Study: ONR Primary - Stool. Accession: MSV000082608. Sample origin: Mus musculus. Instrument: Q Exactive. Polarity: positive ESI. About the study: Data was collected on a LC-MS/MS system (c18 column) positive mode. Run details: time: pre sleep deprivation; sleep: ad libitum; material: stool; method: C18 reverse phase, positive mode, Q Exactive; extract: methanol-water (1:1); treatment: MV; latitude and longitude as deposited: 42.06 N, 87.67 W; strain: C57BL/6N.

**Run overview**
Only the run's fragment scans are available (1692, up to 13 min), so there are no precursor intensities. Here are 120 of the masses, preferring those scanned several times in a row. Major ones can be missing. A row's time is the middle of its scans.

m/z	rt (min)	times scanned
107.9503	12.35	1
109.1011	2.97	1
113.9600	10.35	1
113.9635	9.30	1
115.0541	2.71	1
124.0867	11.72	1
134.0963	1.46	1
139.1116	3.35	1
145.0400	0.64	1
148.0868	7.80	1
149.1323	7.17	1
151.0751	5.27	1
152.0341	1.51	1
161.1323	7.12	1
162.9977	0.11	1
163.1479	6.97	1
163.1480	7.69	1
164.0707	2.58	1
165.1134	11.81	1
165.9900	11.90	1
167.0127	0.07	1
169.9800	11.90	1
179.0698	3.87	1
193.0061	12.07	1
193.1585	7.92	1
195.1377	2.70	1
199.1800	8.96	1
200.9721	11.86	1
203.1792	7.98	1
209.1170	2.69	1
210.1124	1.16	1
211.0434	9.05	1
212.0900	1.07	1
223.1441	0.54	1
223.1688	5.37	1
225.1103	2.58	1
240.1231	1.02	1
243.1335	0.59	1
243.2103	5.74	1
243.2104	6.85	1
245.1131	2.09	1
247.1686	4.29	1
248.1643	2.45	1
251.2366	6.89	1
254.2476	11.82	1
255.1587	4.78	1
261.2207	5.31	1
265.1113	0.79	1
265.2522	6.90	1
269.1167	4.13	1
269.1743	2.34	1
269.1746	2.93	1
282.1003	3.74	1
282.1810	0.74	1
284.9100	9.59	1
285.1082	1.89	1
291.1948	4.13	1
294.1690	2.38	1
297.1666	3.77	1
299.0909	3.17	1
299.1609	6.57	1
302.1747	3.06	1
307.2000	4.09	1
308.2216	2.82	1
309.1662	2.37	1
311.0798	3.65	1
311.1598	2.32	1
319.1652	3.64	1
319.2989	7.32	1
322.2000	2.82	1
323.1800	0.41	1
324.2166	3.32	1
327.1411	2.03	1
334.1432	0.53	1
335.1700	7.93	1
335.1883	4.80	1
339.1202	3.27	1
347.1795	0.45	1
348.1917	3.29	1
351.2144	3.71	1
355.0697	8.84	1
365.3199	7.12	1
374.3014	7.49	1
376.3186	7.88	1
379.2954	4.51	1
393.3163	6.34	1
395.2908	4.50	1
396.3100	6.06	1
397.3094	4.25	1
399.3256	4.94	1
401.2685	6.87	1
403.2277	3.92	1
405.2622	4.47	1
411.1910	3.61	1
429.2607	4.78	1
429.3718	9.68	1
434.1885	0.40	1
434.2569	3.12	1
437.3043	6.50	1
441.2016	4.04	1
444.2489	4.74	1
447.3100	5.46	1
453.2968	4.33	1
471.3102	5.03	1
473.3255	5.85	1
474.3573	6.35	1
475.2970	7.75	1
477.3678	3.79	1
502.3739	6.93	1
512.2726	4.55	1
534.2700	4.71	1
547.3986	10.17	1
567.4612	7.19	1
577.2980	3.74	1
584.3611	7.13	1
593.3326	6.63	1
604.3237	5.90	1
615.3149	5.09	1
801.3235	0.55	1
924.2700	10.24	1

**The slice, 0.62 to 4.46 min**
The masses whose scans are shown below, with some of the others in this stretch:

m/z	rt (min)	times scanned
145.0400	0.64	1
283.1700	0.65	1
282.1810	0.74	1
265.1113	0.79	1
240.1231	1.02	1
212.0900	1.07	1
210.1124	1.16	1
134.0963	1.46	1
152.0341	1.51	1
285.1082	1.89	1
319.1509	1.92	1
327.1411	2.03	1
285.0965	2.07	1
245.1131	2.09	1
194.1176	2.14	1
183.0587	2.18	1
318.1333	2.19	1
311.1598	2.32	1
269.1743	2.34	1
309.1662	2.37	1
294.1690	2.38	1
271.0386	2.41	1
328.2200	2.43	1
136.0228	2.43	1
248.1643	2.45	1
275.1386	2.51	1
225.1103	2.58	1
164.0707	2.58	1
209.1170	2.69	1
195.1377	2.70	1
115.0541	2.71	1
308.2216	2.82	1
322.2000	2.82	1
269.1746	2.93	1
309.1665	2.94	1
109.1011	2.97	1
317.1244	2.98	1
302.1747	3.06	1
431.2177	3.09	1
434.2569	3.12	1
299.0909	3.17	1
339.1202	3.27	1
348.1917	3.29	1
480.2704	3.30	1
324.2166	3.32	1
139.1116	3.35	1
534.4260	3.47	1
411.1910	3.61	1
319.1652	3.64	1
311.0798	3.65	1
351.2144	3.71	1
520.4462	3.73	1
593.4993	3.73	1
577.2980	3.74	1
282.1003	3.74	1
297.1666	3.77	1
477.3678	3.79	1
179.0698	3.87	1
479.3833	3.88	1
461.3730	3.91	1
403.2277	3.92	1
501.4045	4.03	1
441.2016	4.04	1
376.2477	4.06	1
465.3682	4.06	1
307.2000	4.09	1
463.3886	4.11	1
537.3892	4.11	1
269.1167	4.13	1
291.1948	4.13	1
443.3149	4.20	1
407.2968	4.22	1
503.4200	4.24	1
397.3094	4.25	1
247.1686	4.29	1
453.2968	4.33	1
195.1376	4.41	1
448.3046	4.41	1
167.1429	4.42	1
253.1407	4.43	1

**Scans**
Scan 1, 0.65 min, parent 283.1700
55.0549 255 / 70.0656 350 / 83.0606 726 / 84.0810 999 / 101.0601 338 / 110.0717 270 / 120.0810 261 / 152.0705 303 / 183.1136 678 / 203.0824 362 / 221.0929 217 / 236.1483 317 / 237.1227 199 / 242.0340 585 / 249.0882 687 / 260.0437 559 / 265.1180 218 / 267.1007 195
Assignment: Low-mass fragments fit 120.0810 C8H10N+, 101.0601 C5H9O2+, 84.0810 C5H10N+, 83.0606 C4H7N2+, 70.0656 C4H8N+, 55.0549 C4H7+. Often a marker: 120.0810 (phenylalanine immonium), 84.0810 (lysine or pipecolate immonium), 70.0656 (proline immonium); isomers are possible.

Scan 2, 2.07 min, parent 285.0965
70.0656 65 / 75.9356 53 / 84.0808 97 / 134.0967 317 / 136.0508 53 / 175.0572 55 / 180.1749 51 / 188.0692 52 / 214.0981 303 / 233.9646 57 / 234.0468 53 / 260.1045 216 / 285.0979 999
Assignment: Low-mass fragments fit 134.0967 C9H12N+, 84.0808 C5H10N+, 70.0656 C4H8N+. Often a marker: 84.0808 (lysine or pipecolate immonium), 70.0656 (proline immonium); isomers are possible.

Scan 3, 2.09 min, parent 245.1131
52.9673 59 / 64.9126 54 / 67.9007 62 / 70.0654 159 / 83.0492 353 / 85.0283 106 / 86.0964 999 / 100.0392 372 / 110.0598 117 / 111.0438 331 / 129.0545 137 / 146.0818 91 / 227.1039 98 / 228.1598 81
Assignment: Tentative composition C10H17N2O5+.
Annotated peaks:
- 146.0818 = C6H12NO3+ (loss of C4H5NO2)
- 129.0545 = C6H9O3+ (loss of C4H8N2O2)
- 111.0438 = C6H7O2+ (loss of C4H10N2O3)
- 110.0598 = C6H8NO+ (loss of C4H9NO4)
- 100.0392 = C4H6NO2+ (loss of C6H11NO3)
- 86.0964 = C5H12N+ (loss of C5H5NO5)
- 85.0283 = C4H5O2+ (loss of C6H12N2O3)
- 83.0492 = C5H7O+ (loss of C5H10N2O4)
- 70.0654 = C4H8N+ (loss of C6H9NO5)

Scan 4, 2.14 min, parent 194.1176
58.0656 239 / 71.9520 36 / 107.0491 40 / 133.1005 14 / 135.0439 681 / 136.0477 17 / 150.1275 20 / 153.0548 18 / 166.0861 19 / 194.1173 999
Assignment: Tentatively (4-carboxyphenyl)methyl-trimethylazanium, C[N+](C)(C)Cc1ccc(C(=O)O)cc1 or a related isomer (C11H16NO2, [M]+).
Annotated peaks:
- 194.1173 = C11H16NO2+ precursor
- 135.0439 = C8H7O2+ (loss of C3H9N)
- 107.0491 = C7H7O+ (loss of C4H9NO)
- 58.0656 = C3H8N+ (loss of C8H8O2)
Candidates for C11H16NO2 [M]+, with the chance of each:
- (4-carboxyphenyl)methyl-trimethylazanium, C[N+](C)(C)Cc1ccc(C(=O)O)cc1, p=49%
- (3-carboxyphenyl)methyl-trimethylazanium, C[N+](C)(C)Cc1cccc(C(=O)O)c1, p=6%
- not listed, p=45%

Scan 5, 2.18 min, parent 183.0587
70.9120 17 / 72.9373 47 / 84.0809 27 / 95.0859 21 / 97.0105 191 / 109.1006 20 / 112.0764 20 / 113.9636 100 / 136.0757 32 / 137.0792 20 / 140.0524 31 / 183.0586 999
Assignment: Ion C8H11N2OS+, likely [M+H]+ of C8H10N2OS; structure open.
Annotated peaks:
- 183.0586 = C8H11N2OS+ precursor
- 140.0524 = C7H10NS+ (loss of HNCO)
- 136.0757 = C8H10NO+ (loss of HNS)
- 112.0764 = C6H10NO+ (loss of C2HNS)
- 97.0105 = C5H5S+ (loss of C3H6N2O)
- 95.0859 = C7H11+ (loss of CN2OS)
- 84.0809 = C5H10N+ (loss of C3HNOS)
Candidates for C8H10N2OS [M+H]+, with the chance of each:
- Tenilsetam, OC1=NCCNC1c1cccs1, p=49%
- not listed, p=51%

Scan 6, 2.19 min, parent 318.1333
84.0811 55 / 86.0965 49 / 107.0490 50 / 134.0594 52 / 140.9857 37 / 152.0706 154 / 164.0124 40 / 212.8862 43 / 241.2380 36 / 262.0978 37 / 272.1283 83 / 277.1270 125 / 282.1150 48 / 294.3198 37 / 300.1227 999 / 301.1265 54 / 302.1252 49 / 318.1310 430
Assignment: Ion C17H20NO5+, likely [M+H]+ of C17H19NO5; structure open.
Annotated peaks:
- 318.1310 = C17H20NO5+ precursor
- 300.1227 = C17H18NO4+ (loss of H2O)
- 272.1283 = C16H18NO3+ (loss of CH2O2)
- 152.0706 = C8H10NO2+ (loss of C9H10O3)
- 134.0594 = C8H8NO+ (loss of C9H12O4)
- 107.0490 = C7H7O+
- 86.0965 = C5H12N+
- 84.0811 = C5H10N+

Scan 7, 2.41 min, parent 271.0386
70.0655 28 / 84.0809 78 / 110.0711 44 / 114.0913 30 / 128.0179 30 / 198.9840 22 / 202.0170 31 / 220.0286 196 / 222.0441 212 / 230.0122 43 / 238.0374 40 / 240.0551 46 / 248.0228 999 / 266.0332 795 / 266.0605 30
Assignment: Likely metal adduct ion.

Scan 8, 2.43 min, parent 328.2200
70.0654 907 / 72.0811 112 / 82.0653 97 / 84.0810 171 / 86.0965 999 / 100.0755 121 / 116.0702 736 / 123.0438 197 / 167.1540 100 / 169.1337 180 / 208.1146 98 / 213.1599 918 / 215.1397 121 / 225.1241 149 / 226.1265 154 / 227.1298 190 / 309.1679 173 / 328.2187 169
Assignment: Low-mass fragments fit 123.0438 C7H7O2+, 116.0702 C5H10NO2+, 100.0755 C5H10NO+, 86.0965 C5H12N+, 84.0810 C5H10N+, 82.0653 C5H8N+, 72.0811 C4H10N+, 70.0654 C4H8N+. Often a marker: 86.0965 (leucine or isoleucine immonium), 84.0810 (lysine or pipecolate immonium), 70.0654 (proline immonium); isomers are possible.

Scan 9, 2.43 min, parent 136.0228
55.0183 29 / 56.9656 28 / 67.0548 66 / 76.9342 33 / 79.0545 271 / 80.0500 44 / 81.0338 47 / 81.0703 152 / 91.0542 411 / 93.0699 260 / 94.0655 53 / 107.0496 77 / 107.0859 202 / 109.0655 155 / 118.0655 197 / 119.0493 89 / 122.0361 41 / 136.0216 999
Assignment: No annotation.

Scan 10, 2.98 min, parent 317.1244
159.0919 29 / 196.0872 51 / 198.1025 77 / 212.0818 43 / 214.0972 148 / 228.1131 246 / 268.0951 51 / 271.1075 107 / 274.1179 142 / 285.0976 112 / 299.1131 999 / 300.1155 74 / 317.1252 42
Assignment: Ion C15H17N4O4+, likely [M+H]+ of C15H16N4O4; structure open.
Annotated peaks:
- 317.1252 = C15H17N4O4+ precursor
- 299.1131 = C15H15N4O3+ (loss of H2O)
- 285.0976 = C14H13N4O3+ (loss of CH4O)
- 274.1179 = C14H16N3O3+ (loss of HNCO)
- 228.1131 = C13H14N3O+ (loss of C2H3NO3)
- 214.0972 = C12H12N3O+ (loss of C3H5NO3)
- 212.0818 = C12H10N3O+ (loss of C3H7NO3)
- 198.1025 = C12H12N3+ (loss of C3H5NO4)
- 196.0872 = C12H10N3+ (loss of C3H7NO4)

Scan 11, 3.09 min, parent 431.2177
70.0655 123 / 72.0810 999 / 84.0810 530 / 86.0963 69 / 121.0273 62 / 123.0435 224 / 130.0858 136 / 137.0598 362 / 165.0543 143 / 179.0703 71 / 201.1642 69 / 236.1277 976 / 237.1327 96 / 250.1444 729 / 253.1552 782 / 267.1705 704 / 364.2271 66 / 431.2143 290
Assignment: Ion C23H31N2O6+, likely [M+H]+ of C23H30N2O6; structure open. Class: Phenols.
Annotated peaks:
- 431.2143 = C23H31N2O6+ precursor
- 267.1705 = C14H23N2O3+ (loss of C9H8O3)
- 253.1552 = C13H21N2O3+ (loss of C10H10O3)
- 250.1444 = C14H20NO3+ (loss of C9H11NO3)
- 236.1277 = C13H18NO3+ (loss of C10H13NO3)
- 201.1642 = C15H21+
- 179.0703 = C10H11O3+
- 165.0543 = C9H9O3+
- 137.0598 = C8H9O2+
- 130.0858 = C6H12NO2+
- 123.0435 = C7H7O2+
- 121.0273 = C7H5O2+
- 86.0963 = C5H12N+
- 84.0810 = C5H10N+
- 72.0810 = C4H10N+
- 70.0655 = C4H8N+
Candidates for C23H30N2O6 [M+H]+, with the chance of each:
- COc1cc(CCC(=O)NCCCCNC(=O)CCc2ccc(O)c(O)c2)ccc1O (in silico), p=20%
- COc1ccc(CCC(=O)NCCCCNC(=O)CCc2ccc(O)c(O)c2)cc1O (in silico), p=3%
- not listed, p=77%

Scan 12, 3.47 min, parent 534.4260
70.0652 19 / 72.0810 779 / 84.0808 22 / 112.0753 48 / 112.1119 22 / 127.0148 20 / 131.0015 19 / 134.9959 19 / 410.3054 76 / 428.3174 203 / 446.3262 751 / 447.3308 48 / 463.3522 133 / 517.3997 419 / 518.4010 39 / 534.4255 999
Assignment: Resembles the [M+H]+ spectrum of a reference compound (CC(CCC(=O)NCCCNCCCCN)C1CCC2C3C(O)CC4CC(O)CCC4(C)C3CCC12C, m/z 520.4473); the precursor differs by +O -H2. Likely C31H55N3O4, observed as [M+H]+. Reads as CH2 oxidized to a carbonyl. The link is tentative.
Annotated peaks:
- 534.4255 = C31H56N3O4+ precursor
- 517.3997 = C31H53N2O4+ (loss of NH3)
- 446.3262 = C27H44NO4+ (loss of C4H12N2)
- 112.1119 = C7H14N+
- 112.0753 = C6H10NO+
- 84.0808 = C5H10N+
- 72.0810 = C4H10N+

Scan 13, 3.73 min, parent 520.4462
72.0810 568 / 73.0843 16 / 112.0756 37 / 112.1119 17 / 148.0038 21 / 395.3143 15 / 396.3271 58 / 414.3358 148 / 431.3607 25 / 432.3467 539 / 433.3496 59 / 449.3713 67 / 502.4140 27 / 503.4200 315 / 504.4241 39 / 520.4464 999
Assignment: Ion C31H58N3O3+, likely [M+H]+ of C31H57N3O3; structure open. Class: Steroids and steroid derivatives.
Annotated peaks:
- 520.4464 = C31H58N3O3+ precursor
- 503.4200 = C31H55N2O3+ (loss of NH3)
- 449.3713 = C27H49N2O3+ (loss of C4H9N)
- 432.3467 = C27H46NO3+ (loss of C4H12N2)
- 112.0756 = C6H10NO+
- 72.0810 = C4H10N+
Candidates for C31H57N3O3 [M+H]+, with the chance of each:
- CC(CCC(=O)NCCCNCCCCN)C1CCC2C3CC(O)C4CC(O)CCC4(C)C3CCC12C (in silico), p=13%
- CC(CCC(=O)NCCCCNCCCN)C1CCC2C3CCC4CC(O)CCC4(C)C3CC(O)C12C (in silico), p=6%
- CC(CCC(=O)NCCCNCCCCN)C1CCC2C3C(O)CC4CC(O)CCC4(C)C3CCC12C (in silico), p=3%
- not listed, p=78%

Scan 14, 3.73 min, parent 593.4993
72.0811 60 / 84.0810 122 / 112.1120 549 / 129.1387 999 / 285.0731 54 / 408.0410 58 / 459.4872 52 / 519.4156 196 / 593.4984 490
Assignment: Likely CC(CCC(=O)NCCCNCCCCNCCCN)C1CCC2C3C(O)CC4CC(O)CCC4(C)C3CC(O)C12C or a close isomer (C34H64N4O4, [M+H]+).
Annotated peaks:
- 593.4984 = C34H65N4O4+ precursor
- 519.4156 = C31H55N2O4+ (loss of C3H10N2)
- 129.1387 = C7H17N2+
- 112.1120 = C7H14N+
- 84.0810 = C5H10N+
- 72.0811 = C4H10N+
Candidates for C34H64N4O4 [M+H]+, with the chance of each:
- CC(CCC(=O)NCCCNCCCCNCCCN)C1CCC2C3C(O)CC4CC(O)CCC4(C)C3CC(O)C12C, p=18%
- CC(CCC(=O)NCCCNCCCCNCCCN)C1C(O)CC2C3C(O)CC4CC(O)CCC4(C)C3CCC21C (in silico), p=10%
- CC(CCC(=O)NCCCNCCCCNCCCN)C1CCC2C3C(O)C(O)C4CC(O)CCC4(C)C3CCC12C (in silico), p=6%
- CC(CCC(=O)O)C1CCC2C3C(O)CC4CC(NCCCNCCCCNCCCN)CCC4(C)C3CC(O)C12C, p=3%
- not listed, p=63%

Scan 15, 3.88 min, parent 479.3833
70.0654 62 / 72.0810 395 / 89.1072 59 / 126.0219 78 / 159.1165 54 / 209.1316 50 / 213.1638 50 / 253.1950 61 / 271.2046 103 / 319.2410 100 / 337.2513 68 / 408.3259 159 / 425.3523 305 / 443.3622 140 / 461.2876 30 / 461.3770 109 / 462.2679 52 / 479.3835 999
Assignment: Tentative: Putrescine-CA (C28H50N2O4, [M+H]+), CC(CCC(=O)NCCCCN)C1CCC2C3C(O)CC4CC(O)CCC4(C)C3CC(O)C12C, or a close isomer.
Annotated peaks:
- 479.3835 = C28H51N2O4+ precursor
- 443.3622 = C28H47N2O2+ (loss of 2 H2O)
- 425.3523 = C28H45N2O+ (loss of 3 H2O)
- 408.3259 = C28H42NO+
- 213.1638 = C16H21+
- 209.1316 = C16H17+
- 159.1165 = C12H15+
- 89.1072 = C4H13N2+
- 72.0810 = C4H10N+

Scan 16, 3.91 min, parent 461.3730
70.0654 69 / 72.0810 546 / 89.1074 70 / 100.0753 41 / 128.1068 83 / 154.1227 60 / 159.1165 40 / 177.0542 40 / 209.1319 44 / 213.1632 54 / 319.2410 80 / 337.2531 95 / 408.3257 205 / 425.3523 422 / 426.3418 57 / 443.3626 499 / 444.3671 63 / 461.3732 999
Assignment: Elutes with scan 15, and together they fit one molecule, C28H50N2O4, as [M+H]+ there and [M+H-H2O]+ here. That would make the ion C28H49N2O3+.
Annotated peaks:
- 461.3732 = C28H49N2O3+ precursor
- 443.3626 = C28H47N2O2+ (loss of H2O)
- 425.3523 = C28H45N2O+ (loss of 2 H2O)
- 408.3257 = C28H42NO+ (loss of 2 H2O + NH3)
- 213.1632 = C16H21+
- 209.1319 = C16H17+
- 177.0542 = C10H9O3+
- 159.1165 = C12H15+
- 154.1227 = C9H16NO+
- 128.1068 = C7H14NO+
- 100.0753 = C5H10NO+
- 89.1074 = C4H13N2+
- 72.0810 = C4H10N+
- 70.0654 = C4H8N+

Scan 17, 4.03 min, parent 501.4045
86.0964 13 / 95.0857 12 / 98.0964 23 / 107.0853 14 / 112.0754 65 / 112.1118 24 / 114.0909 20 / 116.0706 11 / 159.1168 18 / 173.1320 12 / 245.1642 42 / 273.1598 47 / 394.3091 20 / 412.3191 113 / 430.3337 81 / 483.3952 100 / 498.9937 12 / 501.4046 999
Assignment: Tentative composition C31H53N2O3+.
Annotated peaks:
- 501.4046 = C31H53N2O3+ precursor
- 483.3952 = C31H51N2O2+ (loss of H2O)
- 412.3191 = C27H42NO2+ (loss of C4H11NO)
- 273.1598 = C16H21N2O2+
- 245.1642 = C15H21N2O+
- 173.1320 = C13H17+
- 159.1168 = C12H15+
- 116.0706 = C5H10NO2+
- 114.0909 = C6H12NO+
- 112.1118 = C7H14N+
- 112.0754 = C6H10NO+
- 107.0853 = C8H11+
- 98.0964 = C6H12N+
- 95.0857 = C7H11+
- 86.0964 = C5H12N+

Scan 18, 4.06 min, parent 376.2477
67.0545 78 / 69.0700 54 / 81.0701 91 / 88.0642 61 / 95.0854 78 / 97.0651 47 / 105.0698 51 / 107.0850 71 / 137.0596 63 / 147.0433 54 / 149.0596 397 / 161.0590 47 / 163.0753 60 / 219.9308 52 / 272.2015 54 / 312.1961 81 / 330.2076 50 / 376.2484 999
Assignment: The ion is C22H34NO4+.
Annotated peaks:
- 376.2484 = C22H34NO4+ precursor
- 330.2076 = C20H28NO3+ (loss of C2H6O)
- 312.1961 = C20H26NO2+
- 272.2015 = C18H26NO+ (loss of C4H8O3)
- 163.0753 = C10H11O2+
- 161.0590 = C10H9O2+
- 149.0596 = C9H9O2+
- 147.0433 = C9H7O2+
- 137.0596 = C8H9O2+
- 107.0850 = C8H11+
- 105.0698 = C8H9+
- 97.0651 = C6H9O+
- 95.0854 = C7H11+
- 81.0701 = C6H9+
- 69.0700 = C5H9+
- 67.0545 = C5H7+

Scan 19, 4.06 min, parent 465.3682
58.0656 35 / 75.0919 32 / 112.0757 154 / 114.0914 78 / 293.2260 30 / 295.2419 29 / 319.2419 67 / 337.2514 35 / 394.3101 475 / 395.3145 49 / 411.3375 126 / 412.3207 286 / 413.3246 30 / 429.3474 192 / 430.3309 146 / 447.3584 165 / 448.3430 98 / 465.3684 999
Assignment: Tentative: 1,3-diaminopropane-CA (C27H48N2O4, [M+H]+), CC(CCC(=O)NCCCN)C1CCC2C3C(O)CC4CC(O)CCC4(C)C3CC(O)C12C, or a close isomer.
Annotated peaks:
- 465.3684 = C27H49N2O4+ precursor
- 448.3430 = C27H46NO4+ (loss of NH3)
- 430.3309 = C27H44NO3+ (loss of H2O + NH3)
- 412.3207 = C27H42NO2+ (loss of 2 H2O + NH3)
- 411.3375 = C27H43N2O+ (loss of 3 H2O)
- 394.3101 = C27H40NO+
- 337.2514 = C24H33O+
- 319.2419 = C24H31+
- 114.0914 = C6H12NO+
- 112.0757 = C6H10NO+
- 75.0919 = C3H11N2+
- 58.0656 = C3H8N+

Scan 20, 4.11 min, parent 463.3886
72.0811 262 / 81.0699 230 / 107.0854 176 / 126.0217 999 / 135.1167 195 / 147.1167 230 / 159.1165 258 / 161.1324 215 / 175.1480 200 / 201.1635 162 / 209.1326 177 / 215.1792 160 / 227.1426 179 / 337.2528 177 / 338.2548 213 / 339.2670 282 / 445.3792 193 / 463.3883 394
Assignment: Ion C28H51N2O3+, likely [M+H]+ of C28H50N2O3; structure open.
Annotated peaks:
- 463.3883 = C28H51N2O3+ precursor
- 445.3792 = C28H49N2O2+ (loss of H2O)
- 338.2548 = C19H34N2O3+•
- 227.1426 = C16H19O+
- 215.1792 = C16H23+
- 209.1326 = C16H17+
- 201.1635 = C15H21+
- 175.1480 = C13H19+
- 161.1324 = C12H17+
- 159.1165 = C12H15+
- 147.1167 = C11H15+
- 135.1167 = C10H15+
- 107.0854 = C8H11+
- 81.0699 = C6H9+
- 72.0811 = C4H10N+
Candidates for C28H50N2O3 [M+H]+, with the chance of each:
- CC(CCC(=O)NCCCCN)C1CCC2C3CC(O)C4CC(O)CCC4(C)C3CCC12C (in silico), p=16%
- not listed, p=84%

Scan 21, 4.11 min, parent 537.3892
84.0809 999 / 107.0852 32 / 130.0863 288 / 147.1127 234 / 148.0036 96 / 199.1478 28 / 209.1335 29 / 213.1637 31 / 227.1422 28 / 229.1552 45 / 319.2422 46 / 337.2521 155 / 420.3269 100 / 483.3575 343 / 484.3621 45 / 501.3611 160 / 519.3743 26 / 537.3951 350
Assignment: C30H52N2O6, seen as [M+H]+. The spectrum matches Lys-CA, CC(CCC(=O)NC(CCCCN)C(=O)O)C1CCC2C3C(O)CC4CC(O)CCC4(C)C3CC(O)C12C (MSI level 2). The spectrum does not separate it from Lys-bMCA (CC(CCC(=O)NC(CCCCN)C(=O)O)C1CCC2C3C(O)C(O)C4CC(O)CCC4(C)C3CCC12C).
Annotated peaks:
- 537.3951 = C30H53N2O6+ precursor
- 483.3575 = C30H47N2O3+ (loss of 3 H2O)
- 420.3269 = C29H42NO+
- 229.1552 = C11H21N2O3+
- 227.1422 = C16H19O+
- 213.1637 = C16H21+
- 199.1478 = C15H19+
- 147.1127 = C6H15N2O2+
- 130.0863 = C6H12NO2+
- 107.0852 = C8H11+
- 84.0809 = C5H10N+

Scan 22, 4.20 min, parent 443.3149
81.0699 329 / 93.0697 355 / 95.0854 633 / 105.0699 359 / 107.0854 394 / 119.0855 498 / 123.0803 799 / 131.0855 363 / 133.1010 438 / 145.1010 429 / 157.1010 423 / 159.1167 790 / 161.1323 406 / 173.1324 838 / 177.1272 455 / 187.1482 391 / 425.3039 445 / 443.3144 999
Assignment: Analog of 9-acetyl-17-hydroxy-10,14-dimethyl-20-oxahexacyclo[11.9.0.0<2,10>.0<4,9>.0<14, 19>.0<19,21>]docosane (CC(=O)C12CCCCC1CC1C3CC4OC45CC(O)CCC5(C)C3CCC12C); mass difference +56.0262, +C3H4O. That gives C28H42O4 ([M+H]+). The scaffold is a hypothesis.
Annotated peaks:
- 443.3144 = C28H43O4+ precursor
- 425.3039 = C28H41O3+ (loss of H2O)
- 187.1482 = C14H19+
- 177.1272 = C12H17O+
- 173.1324 = C13H17+
- 161.1323 = C12H17+
- 159.1167 = C12H15+
- 157.1010 = C12H13+
- 145.1010 = C11H13+
- 133.1010 = C10H13+
- 131.0855 = C10H11+
- 123.0803 = C8H11O+
- 119.0855 = C9H11+
- 107.0854 = C8H11+
- 105.0699 = C8H9+
- 95.0854 = C7H11+
- 93.0697 = C7H9+
- 81.0699 = C6H9+

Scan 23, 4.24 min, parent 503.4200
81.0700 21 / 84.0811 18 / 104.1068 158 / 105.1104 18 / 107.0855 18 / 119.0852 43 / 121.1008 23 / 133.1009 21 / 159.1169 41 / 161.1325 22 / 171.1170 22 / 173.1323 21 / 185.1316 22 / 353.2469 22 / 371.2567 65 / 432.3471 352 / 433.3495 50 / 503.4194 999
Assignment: Tentative composition C31H55N2O3+. Another ion of the same compound would help confirm this.
Annotated peaks:
- 503.4194 = C31H55N2O3+ precursor
- 432.3471 = C27H46NO3+ (loss of C4H9N)
- 185.1316 = C14H17+
- 173.1323 = C13H17+
- 171.1170 = C13H15+
- 161.1325 = C12H17+
- 159.1169 = C12H15+
- 133.1009 = C10H13+
- 121.1008 = C9H13+
- 119.0852 = C9H11+
- 107.0855 = C8H11+
- 104.1068 = C5H14NO+
- 84.0811 = C5H10N+
- 81.0700 = C6H9+

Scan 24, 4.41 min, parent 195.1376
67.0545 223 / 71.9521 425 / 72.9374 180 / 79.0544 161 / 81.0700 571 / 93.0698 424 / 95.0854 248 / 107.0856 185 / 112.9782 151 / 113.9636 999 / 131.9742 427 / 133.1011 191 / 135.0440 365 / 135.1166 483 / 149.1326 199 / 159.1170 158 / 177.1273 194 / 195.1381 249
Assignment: Ion C12H19O2+, likely [M+H]+ of C12H18O2; structure open.
Annotated peaks:
- 195.1381 = C12H19O2+ precursor
- 177.1273 = C12H17O+ (loss of H2O)
- 159.1170 = C12H15+ (loss of 2 H2O)
- 149.1326 = C11H17+ (loss of CH2O2)
- 135.1166 = C10H15+ (loss of C2H4O2)
- 133.1011 = C10H13+ (loss of C2H6O2)
- 107.0856 = C8H11+ (loss of C4H8O2)
- 95.0854 = C7H11+ (loss of C5H8O2)
- 93.0698 = C7H9+ (loss of C5H10O2)
- 81.0700 = C6H9+ (loss of C6H10O2)
- 79.0544 = C6H7+ (loss of C6H12O2)
- 67.0545 = C5H7+ (loss of C7H12O2)

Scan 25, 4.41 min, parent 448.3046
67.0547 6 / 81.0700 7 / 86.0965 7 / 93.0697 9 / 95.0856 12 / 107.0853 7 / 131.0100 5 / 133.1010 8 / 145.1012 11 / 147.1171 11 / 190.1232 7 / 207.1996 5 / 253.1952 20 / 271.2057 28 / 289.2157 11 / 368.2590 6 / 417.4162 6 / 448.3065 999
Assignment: The ion is C26H42NO5+.
Annotated peaks:
- 448.3065 = C26H42NO5+ precursor
- 368.2590 = C24H34NO2+
- 289.2157 = C19H29O2+ (loss of C7H13NO3)
- 271.2057 = C19H27O+ (loss of C7H15NO4)
- 253.1952 = C19H25+ (loss of C7H17NO5)
- 190.1232 = C12H16NO+
- 147.1171 = C11H15+
- 145.1012 = C11H13+
- 133.1010 = C10H13+
- 107.0853 = C8H11+
- 95.0856 = C7H11+
- 93.0697 = C7H9+
- 86.0965 = C5H12N+
- 81.0700 = C6H9+
- 67.0547 = C5H7+

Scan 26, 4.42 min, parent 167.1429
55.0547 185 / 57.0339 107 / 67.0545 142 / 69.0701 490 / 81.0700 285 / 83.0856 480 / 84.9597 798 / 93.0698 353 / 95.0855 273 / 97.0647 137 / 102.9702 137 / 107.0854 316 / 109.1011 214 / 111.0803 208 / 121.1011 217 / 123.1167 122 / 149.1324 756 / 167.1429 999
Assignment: The ion is C11H19O+.
Annotated peaks:
- 167.1429 = C11H19O+ precursor
- 149.1324 = C11H17+ (loss of H2O)
- 123.1167 = C9H15+ (loss of C2H4O)
- 121.1011 = C9H13+ (loss of C2H6O)
- 111.0803 = C7H11O+ (loss of C4H8)
- 109.1011 = C8H13+ (loss of C3H6O)
- 107.0854 = C8H11+ (loss of C3H8O)
- 97.0647 = C6H9O+ (loss of C5H10)
- 95.0855 = C7H11+ (loss of C4H8O)
- 93.0698 = C7H9+ (loss of C4H10O)
- 83.0856 = C6H11+ (loss of C5H8O)
- 81.0700 = C6H9+ (loss of C5H10O)
- 69.0701 = C5H9+ (loss of C6H10O)
- 67.0545 = C5H7+ (loss of C6H12O)
- 57.0339 = C3H5O+ (loss of C8H14)
- 55.0547 = C4H7+ (loss of C7H12O)

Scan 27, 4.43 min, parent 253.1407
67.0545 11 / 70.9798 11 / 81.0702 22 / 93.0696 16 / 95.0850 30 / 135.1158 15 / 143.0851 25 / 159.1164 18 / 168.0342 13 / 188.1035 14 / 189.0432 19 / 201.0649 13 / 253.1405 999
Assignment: Tentative composition C12H22NaO4+. This scan alone may not settle the call.
Annotated peaks:
- 253.1405 = C12H22NaO4+ precursor
- 159.1164 = C12H15+
- 143.0851 = C11H11+
- 135.1158 = C10H15+
- 95.0850 = C7H11+ (loss of C5H11NaO4)
- 93.0696 = C7H9+
- 81.0702 = C6H9+ (loss of C6H13NaO4)
- 67.0545 = C5H7+ (loss of C7H15NaO4)
Candidates for C12H22O4 [M+Na]+, with the chance of each:
- Dodecanedioic acid, O=C(O)CCCCCCCCCCC(=O)O, p=34%
- not listed, p=66%

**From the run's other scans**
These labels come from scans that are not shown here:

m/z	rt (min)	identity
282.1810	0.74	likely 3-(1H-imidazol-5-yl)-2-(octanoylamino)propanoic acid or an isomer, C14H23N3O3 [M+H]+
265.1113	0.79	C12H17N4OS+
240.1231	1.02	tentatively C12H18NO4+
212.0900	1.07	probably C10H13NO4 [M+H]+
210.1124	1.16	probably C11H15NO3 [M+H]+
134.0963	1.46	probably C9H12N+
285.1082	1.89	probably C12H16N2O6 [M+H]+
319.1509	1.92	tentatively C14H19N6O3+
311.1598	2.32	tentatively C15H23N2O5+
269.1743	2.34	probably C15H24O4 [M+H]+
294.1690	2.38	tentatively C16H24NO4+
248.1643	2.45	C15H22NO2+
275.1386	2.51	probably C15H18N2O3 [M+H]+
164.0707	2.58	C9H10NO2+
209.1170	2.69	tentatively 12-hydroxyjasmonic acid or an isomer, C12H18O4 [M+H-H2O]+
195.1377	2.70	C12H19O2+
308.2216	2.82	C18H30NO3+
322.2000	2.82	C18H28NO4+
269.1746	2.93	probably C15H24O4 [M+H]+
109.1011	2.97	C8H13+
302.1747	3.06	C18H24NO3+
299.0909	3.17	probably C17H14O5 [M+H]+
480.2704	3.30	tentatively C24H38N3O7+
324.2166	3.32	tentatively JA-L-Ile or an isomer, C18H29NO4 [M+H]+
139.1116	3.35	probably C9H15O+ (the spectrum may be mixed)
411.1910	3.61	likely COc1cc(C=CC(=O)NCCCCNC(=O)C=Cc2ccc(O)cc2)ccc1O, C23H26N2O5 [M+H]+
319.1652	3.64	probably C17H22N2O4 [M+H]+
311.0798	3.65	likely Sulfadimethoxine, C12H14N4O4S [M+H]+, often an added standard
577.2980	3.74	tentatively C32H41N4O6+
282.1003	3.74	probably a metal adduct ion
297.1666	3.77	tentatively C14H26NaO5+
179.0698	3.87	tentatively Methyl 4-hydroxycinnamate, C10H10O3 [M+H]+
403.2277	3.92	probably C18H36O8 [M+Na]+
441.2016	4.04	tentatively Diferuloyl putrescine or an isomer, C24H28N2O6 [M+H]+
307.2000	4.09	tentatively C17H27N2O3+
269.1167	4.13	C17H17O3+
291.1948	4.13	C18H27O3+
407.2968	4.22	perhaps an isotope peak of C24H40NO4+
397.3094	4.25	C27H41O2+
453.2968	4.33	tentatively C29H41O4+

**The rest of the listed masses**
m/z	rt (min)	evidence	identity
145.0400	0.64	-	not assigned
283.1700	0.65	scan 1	not assigned
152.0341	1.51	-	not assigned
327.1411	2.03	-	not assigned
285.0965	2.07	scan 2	not assigned
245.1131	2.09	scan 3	tentatively C10H17N2O5+
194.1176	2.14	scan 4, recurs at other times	tentatively (4-carboxyphenyl)methyl-trimethylazanium or an isomer, C11H16NO2 [M]+, usually a lab contaminant (perhaps background, or a peak's tail)
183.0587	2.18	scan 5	probably C8H10N2OS [M+H]+
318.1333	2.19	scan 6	probably C17H19NO5 [M+H]+
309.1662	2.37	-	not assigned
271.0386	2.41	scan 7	probably a metal adduct ion
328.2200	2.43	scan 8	not assigned
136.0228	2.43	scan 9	not assigned
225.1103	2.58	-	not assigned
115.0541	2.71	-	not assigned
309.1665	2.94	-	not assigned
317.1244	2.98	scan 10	probably C15H16N4O4 [M+H]+
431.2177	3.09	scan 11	probably C23H30N2O6 [M+H]+
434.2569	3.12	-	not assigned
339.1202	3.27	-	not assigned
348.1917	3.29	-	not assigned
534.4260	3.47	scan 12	probably C31H55N3O4 [M+H]+
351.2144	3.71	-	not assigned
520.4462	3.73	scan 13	probably C31H57N3O3 [M+H]+
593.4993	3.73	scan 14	likely CC(CCC(=O)NCCCNCCCCNCCCN)C1CCC2C3C(O)CC4CC(O)CCC4(C)C3CC(O)C12C or an isomer, C34H64N4O4 [M+H]+
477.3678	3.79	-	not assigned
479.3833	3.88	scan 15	tentatively Putrescine-CA or an isomer, C28H50N2O4 [M+H]+
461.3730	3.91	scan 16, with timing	probably [M+H-H2O]+ of the molecule that gives 479.3833 (tentatively Putrescine-CA or an isomer)
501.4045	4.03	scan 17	tentatively C31H53N2O3+
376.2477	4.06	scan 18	C22H34NO4+
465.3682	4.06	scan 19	tentatively 1,3-diaminopropane-CA or an isomer, C27H48N2O4 [M+H]+
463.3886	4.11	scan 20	probably C28H50N2O3 [M+H]+
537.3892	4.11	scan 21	putatively Lys-CA or an isomer, C30H52N2O6 [M+H]+
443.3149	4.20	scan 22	probably C28H42O4 [M+H]+
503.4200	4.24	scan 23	tentatively C31H55N2O3+
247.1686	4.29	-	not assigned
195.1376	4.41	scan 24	probably C12H18O2 [M+H]+
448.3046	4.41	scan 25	C26H42NO5+
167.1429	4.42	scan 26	C11H19O+
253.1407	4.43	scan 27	tentatively C12H22NaO4+

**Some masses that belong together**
- At 3.88 min, 2 masses probably come from one molecule, tentatively Putrescine-CA or an isomer (C28H50N2O4): 479.3833 [M+H]+ and 461.3730 [M+H-H2O]+.